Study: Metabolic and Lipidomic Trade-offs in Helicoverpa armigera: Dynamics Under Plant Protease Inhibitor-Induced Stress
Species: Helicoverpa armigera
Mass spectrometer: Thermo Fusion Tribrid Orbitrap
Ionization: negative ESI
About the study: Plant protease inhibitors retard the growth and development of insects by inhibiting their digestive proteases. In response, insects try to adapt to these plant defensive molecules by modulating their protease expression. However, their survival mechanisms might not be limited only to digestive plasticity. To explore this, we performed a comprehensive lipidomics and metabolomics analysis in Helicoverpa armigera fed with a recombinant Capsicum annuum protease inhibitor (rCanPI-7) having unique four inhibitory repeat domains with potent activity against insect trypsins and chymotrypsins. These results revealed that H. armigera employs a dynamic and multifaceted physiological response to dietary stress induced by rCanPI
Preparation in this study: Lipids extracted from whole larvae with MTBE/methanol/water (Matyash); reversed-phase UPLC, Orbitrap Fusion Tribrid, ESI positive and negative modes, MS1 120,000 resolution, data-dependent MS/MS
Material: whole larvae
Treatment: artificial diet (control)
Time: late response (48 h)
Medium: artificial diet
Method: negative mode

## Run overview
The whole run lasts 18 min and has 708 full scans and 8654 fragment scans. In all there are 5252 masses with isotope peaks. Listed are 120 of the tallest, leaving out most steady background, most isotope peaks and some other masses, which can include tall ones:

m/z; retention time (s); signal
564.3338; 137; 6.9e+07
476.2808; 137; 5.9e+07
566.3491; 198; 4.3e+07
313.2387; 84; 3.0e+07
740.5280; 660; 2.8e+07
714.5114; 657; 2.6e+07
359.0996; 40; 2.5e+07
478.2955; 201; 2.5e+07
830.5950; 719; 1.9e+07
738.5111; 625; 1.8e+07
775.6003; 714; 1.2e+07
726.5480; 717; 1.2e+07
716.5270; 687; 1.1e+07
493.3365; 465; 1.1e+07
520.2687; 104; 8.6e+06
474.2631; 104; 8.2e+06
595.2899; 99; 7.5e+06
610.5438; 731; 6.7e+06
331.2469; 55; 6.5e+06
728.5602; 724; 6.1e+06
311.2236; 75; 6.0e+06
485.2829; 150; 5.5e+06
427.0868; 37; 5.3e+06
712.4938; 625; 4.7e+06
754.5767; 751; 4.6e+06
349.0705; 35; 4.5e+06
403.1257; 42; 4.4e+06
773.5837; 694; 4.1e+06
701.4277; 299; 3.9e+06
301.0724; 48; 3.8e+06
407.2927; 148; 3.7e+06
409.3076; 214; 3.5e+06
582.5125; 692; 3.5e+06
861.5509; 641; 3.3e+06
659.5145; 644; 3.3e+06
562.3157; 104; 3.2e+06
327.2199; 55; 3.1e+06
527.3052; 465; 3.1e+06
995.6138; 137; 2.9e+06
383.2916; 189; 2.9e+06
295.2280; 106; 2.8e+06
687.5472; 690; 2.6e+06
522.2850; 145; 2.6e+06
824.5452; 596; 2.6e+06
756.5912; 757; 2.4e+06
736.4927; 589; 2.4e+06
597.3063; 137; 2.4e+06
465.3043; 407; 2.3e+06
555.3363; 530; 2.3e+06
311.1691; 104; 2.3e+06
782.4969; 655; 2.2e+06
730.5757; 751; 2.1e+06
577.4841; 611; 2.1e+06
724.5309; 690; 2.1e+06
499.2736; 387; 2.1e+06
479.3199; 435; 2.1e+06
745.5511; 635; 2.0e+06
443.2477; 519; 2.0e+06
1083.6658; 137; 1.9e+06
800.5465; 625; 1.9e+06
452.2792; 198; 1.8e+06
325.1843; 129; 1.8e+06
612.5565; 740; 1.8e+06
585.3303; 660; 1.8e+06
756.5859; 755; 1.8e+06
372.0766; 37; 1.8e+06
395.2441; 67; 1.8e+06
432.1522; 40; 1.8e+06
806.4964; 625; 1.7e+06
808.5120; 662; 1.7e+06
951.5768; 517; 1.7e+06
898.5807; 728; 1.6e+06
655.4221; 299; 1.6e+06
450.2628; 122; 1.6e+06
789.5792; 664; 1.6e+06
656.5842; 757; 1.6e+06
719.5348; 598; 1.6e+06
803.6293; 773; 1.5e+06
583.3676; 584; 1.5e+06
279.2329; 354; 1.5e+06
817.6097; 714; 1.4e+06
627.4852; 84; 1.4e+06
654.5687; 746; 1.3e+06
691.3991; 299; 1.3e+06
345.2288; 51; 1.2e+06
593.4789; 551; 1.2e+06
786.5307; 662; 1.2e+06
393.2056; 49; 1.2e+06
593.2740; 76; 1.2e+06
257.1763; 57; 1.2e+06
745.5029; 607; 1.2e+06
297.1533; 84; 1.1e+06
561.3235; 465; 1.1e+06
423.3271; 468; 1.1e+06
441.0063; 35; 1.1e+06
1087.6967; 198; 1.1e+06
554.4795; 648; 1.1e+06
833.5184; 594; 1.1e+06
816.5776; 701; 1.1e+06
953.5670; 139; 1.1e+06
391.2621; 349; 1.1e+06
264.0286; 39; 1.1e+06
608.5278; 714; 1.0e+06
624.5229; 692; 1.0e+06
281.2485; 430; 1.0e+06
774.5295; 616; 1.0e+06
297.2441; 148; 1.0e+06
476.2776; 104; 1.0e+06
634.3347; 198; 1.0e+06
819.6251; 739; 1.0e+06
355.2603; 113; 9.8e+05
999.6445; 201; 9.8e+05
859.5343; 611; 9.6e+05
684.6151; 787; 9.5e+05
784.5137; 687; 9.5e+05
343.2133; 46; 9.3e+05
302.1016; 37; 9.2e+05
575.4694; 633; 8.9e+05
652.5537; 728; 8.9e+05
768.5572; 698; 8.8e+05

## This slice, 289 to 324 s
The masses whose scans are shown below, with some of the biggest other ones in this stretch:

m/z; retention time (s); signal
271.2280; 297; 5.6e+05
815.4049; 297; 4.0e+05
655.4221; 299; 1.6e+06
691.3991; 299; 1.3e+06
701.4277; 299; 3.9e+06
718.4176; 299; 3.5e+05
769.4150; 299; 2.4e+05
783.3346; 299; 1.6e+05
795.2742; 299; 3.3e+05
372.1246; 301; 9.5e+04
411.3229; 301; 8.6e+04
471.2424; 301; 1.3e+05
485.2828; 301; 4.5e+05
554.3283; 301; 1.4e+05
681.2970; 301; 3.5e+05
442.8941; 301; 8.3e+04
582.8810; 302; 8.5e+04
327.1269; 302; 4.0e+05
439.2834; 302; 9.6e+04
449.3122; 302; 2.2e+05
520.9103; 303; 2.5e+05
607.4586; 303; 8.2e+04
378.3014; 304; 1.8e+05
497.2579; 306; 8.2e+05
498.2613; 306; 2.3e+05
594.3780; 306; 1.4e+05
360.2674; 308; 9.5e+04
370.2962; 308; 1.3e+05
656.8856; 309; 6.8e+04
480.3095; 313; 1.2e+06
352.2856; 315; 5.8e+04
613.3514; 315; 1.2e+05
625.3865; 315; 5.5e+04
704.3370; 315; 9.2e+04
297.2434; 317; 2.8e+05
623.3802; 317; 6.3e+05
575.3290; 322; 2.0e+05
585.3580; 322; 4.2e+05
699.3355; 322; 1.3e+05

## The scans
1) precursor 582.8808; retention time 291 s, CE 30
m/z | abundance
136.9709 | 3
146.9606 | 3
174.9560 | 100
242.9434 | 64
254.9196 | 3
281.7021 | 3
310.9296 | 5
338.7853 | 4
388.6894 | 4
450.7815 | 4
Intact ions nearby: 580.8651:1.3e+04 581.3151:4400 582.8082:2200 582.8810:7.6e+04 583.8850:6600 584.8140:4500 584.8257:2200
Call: Likely inorganic or metal-containing ion.

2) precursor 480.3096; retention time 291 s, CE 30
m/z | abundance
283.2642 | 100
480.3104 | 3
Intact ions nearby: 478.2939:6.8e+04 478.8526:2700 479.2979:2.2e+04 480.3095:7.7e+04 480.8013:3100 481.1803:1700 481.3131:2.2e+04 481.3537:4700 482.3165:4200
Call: Likely the lipid LPE 18:0 (C23H48NO7P, [M-H]-).
Fragment ions: 480.3104 precursor; 283.2642 C18H35O2- (loss of C5H12NO5P)

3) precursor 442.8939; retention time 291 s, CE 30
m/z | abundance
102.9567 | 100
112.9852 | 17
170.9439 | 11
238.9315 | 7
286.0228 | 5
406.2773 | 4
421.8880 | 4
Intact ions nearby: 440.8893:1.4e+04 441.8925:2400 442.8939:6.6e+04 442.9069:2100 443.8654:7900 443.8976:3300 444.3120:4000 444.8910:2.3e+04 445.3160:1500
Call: Likely inorganic or metal-containing ion.

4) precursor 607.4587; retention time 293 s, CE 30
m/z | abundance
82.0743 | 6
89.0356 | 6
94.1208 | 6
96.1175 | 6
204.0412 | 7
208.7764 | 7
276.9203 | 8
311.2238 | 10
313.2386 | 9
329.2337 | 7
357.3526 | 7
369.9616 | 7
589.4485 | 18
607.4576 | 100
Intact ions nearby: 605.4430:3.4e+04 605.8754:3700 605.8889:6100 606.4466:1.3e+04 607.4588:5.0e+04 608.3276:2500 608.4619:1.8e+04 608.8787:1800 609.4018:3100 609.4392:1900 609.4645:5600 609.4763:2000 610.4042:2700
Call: Best ion formula, uncertain: C36H63O7-.

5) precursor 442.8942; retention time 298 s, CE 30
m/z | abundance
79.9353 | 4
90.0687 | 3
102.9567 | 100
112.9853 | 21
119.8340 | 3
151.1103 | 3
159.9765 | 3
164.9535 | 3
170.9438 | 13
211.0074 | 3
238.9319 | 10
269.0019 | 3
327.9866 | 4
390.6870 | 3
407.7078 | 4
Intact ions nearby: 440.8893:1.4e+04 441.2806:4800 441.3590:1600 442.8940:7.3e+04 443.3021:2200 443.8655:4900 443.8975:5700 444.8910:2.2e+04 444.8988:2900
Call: Likely inorganic or metal-containing ion.

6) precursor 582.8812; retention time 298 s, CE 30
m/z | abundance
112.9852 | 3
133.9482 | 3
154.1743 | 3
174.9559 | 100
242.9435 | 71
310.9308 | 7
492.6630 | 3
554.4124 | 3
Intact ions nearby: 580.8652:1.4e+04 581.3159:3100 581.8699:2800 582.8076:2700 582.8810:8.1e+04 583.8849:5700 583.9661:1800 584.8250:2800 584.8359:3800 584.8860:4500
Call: Likely inorganic or metal-containing ion.

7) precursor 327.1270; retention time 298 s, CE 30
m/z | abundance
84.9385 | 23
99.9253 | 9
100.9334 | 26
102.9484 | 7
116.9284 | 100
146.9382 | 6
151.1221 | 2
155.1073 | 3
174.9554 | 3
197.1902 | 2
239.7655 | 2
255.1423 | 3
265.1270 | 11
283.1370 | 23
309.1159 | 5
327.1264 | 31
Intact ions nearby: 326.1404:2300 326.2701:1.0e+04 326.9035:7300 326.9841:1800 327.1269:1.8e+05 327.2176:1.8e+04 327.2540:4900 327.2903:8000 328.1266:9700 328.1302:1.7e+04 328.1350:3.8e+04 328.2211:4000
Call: Likely iron adduct ion: FeC15H27O4-.

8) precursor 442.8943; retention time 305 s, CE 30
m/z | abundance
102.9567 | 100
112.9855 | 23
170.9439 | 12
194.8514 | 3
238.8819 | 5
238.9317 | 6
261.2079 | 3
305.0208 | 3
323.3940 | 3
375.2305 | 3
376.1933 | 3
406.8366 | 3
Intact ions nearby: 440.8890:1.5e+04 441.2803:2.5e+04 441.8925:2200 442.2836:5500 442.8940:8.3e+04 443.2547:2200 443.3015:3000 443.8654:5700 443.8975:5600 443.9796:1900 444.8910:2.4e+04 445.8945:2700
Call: Likely inorganic or metal-containing ion.

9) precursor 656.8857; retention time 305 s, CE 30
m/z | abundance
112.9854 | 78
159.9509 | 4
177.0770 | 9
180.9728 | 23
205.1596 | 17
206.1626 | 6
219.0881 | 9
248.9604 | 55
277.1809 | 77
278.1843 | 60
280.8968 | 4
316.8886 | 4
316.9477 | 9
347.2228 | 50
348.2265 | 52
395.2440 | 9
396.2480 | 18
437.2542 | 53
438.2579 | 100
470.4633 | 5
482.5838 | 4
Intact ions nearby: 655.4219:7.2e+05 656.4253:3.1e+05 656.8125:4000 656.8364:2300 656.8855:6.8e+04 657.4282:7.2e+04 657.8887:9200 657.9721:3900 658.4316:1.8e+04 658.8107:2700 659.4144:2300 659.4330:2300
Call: Likely inorganic or metal-containing ion. This scan alone may not settle the call. The spectrum may be mixed.

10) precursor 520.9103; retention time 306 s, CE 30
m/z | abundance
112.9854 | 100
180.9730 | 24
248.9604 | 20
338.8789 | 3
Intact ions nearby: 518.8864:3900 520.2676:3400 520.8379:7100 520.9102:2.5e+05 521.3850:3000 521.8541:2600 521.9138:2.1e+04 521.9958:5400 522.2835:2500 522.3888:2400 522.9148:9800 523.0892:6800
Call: Likely inorganic or metal-containing ion.

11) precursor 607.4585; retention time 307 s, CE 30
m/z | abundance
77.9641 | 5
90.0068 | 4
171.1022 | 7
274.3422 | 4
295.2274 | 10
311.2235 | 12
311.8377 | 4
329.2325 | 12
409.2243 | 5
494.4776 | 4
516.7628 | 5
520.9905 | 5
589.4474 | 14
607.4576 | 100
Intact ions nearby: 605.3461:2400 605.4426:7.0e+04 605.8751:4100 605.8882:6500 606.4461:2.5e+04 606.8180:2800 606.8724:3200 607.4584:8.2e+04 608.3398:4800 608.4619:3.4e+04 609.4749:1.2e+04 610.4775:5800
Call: Best ion formula, uncertain: C36H63O7-.
Fragment ions: 607.4576 precursor; 589.4474 C36H61O6- (loss of H2O); 409.2243 C22H33O7- (loss of C14H30); 329.2325 C18H33O5-; 311.2235 C18H31O4-; 295.2274 C18H31O3-; 171.1022 C9H15O3-
Possible structures for C36H64O7 [M-H]- (probability): 0.13 CCCCCCCCCCC(O)C1CCC(C2CCC(C(O)CCCC(O)CCCCCCCC3=CC(C)OC3=O)O2)O1; 0.08 CCCCCCCCCCCCC1OCOC(CCCCC(O)CCCCCC(O)CC2=CC(C)OC2=O)C2CCC1O2; 0.05 Bullatacin, CCCCCCCCCCC(O)C1CCC(C2CCC(C(O)CCCCCCCCCC(O)CC3=CC(C)OC3=O)O2)O1; 0.05 CCCCCCCCCC(O)C1CCC(C2CCC(C(O)CCCCCCCCCCC(O)CC3=CC(C)OC3=O)O2)O1; 0.05 goniothalamicin formal, CCCCCCCCCCCCCCC(O)C1CCC(C2CCC(CCCCCC(O)CC3=CC(C)OC3=O)OCO2)O1; 0.64 something else

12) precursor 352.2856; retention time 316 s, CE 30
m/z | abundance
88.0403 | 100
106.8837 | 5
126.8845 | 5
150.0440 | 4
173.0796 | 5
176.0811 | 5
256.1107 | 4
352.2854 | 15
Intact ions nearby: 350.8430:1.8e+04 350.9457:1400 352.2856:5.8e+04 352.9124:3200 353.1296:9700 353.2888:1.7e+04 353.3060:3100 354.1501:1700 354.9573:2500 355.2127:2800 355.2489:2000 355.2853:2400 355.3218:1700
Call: A weak lead: FA 18:1 amide of sarcosine, C21H39NO3, [M-H]-.
Fragment ions: 352.2854 precursor; 88.0403 C3H6NO2-

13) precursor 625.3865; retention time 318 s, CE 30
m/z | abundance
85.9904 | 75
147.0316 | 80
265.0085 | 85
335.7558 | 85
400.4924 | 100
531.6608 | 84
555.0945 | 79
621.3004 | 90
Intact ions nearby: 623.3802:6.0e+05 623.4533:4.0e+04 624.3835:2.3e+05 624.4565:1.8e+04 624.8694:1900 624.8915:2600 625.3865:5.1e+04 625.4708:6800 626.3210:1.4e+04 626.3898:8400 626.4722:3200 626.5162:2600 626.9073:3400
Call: Best ion formula, uncertain: C34H55O10-. The selected precursor is its M+2 isotope peak.

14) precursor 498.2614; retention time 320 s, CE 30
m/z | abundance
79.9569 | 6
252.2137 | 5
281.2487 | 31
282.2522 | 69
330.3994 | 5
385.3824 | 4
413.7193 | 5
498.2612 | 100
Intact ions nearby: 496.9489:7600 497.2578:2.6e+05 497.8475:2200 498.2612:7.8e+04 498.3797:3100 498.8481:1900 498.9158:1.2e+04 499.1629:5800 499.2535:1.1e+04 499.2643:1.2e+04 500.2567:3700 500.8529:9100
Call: Best ion formula, uncertain: C26H41O7S-. The selected precursor is its M+1 isotope peak.

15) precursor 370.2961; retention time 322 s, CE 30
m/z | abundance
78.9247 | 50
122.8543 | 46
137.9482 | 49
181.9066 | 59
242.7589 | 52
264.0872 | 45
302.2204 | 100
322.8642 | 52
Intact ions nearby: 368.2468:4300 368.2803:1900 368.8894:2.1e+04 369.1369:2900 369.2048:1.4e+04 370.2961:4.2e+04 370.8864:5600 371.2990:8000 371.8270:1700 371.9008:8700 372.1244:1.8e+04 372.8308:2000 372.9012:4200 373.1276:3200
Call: Best ion formula, uncertain: C21H40NO4-. Some main peaks are unassigned, so the spectrum may be mixed.

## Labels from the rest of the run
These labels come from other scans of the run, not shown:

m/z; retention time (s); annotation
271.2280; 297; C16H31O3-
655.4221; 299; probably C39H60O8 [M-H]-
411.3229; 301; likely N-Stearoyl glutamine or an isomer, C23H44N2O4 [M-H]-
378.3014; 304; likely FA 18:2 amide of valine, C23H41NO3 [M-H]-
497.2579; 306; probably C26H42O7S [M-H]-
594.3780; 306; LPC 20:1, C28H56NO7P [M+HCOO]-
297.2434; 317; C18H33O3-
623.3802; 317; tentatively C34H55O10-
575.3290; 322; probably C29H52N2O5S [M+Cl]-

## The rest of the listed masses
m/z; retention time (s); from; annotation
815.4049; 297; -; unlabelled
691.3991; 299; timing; probably [M+Cl]- of the molecule that gives 655.4221 (C39H60O8)
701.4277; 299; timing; probably [M+HCOO]- of the molecule that gives 655.4221 (C39H60O8)
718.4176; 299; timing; probably [M+NO3]- of the molecule that gives 655.4221 (C39H60O8)
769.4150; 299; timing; probably [M+CF3COO]- of the molecule that gives 655.4221 (C39H60O8)
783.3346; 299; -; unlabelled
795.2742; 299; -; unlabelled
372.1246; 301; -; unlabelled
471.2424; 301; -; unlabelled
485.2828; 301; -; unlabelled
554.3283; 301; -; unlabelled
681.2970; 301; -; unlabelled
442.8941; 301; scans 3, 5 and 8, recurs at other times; probably an inorganic or metal-containing ion (perhaps background, or a peak's tail)
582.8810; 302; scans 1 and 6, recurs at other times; probably an inorganic or metal-containing ion (perhaps background, or a peak's tail)
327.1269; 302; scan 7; probably an iron adduct ion
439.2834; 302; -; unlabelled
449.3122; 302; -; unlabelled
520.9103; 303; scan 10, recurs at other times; probably an inorganic or metal-containing ion (perhaps background, or a peak's tail)
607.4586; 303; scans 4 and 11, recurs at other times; tentatively C36H63O7- (perhaps background, or a peak's tail)
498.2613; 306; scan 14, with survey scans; probably an isotope peak of 497.2579
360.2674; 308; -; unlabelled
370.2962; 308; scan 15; tentatively C21H40NO4- (the spectrum may be mixed)
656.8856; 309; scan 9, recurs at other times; probably an inorganic or metal-containing ion (perhaps background, or a peak's tail)
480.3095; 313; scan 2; likely LPE 18:0, C23H48NO7P [M-H]-
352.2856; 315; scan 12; tentatively FA 18:1 amide of sarcosine, C21H39NO3 [M-H]-
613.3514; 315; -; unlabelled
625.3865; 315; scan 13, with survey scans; probably an isotope peak of 623.3802
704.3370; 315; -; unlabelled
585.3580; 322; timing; probably [M+HCOO]- of the molecule that gives 575.3290 (C29H52N2O5S)
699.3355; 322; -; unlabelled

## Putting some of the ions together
- At 299 s, 5 masses probably come from one molecule, C39H60O8: 655.4221 [M-H]-, 701.4277 [M+HCOO]-, 691.3991 [M+Cl]-, 718.4176 [M+NO3]- and 769.4150 [M+CF3COO]-.
- At 322 s, 2 masses probably come from one molecule, C29H52N2O5S: 575.3290 [M+Cl]- and 585.3580 [M+HCOO]-.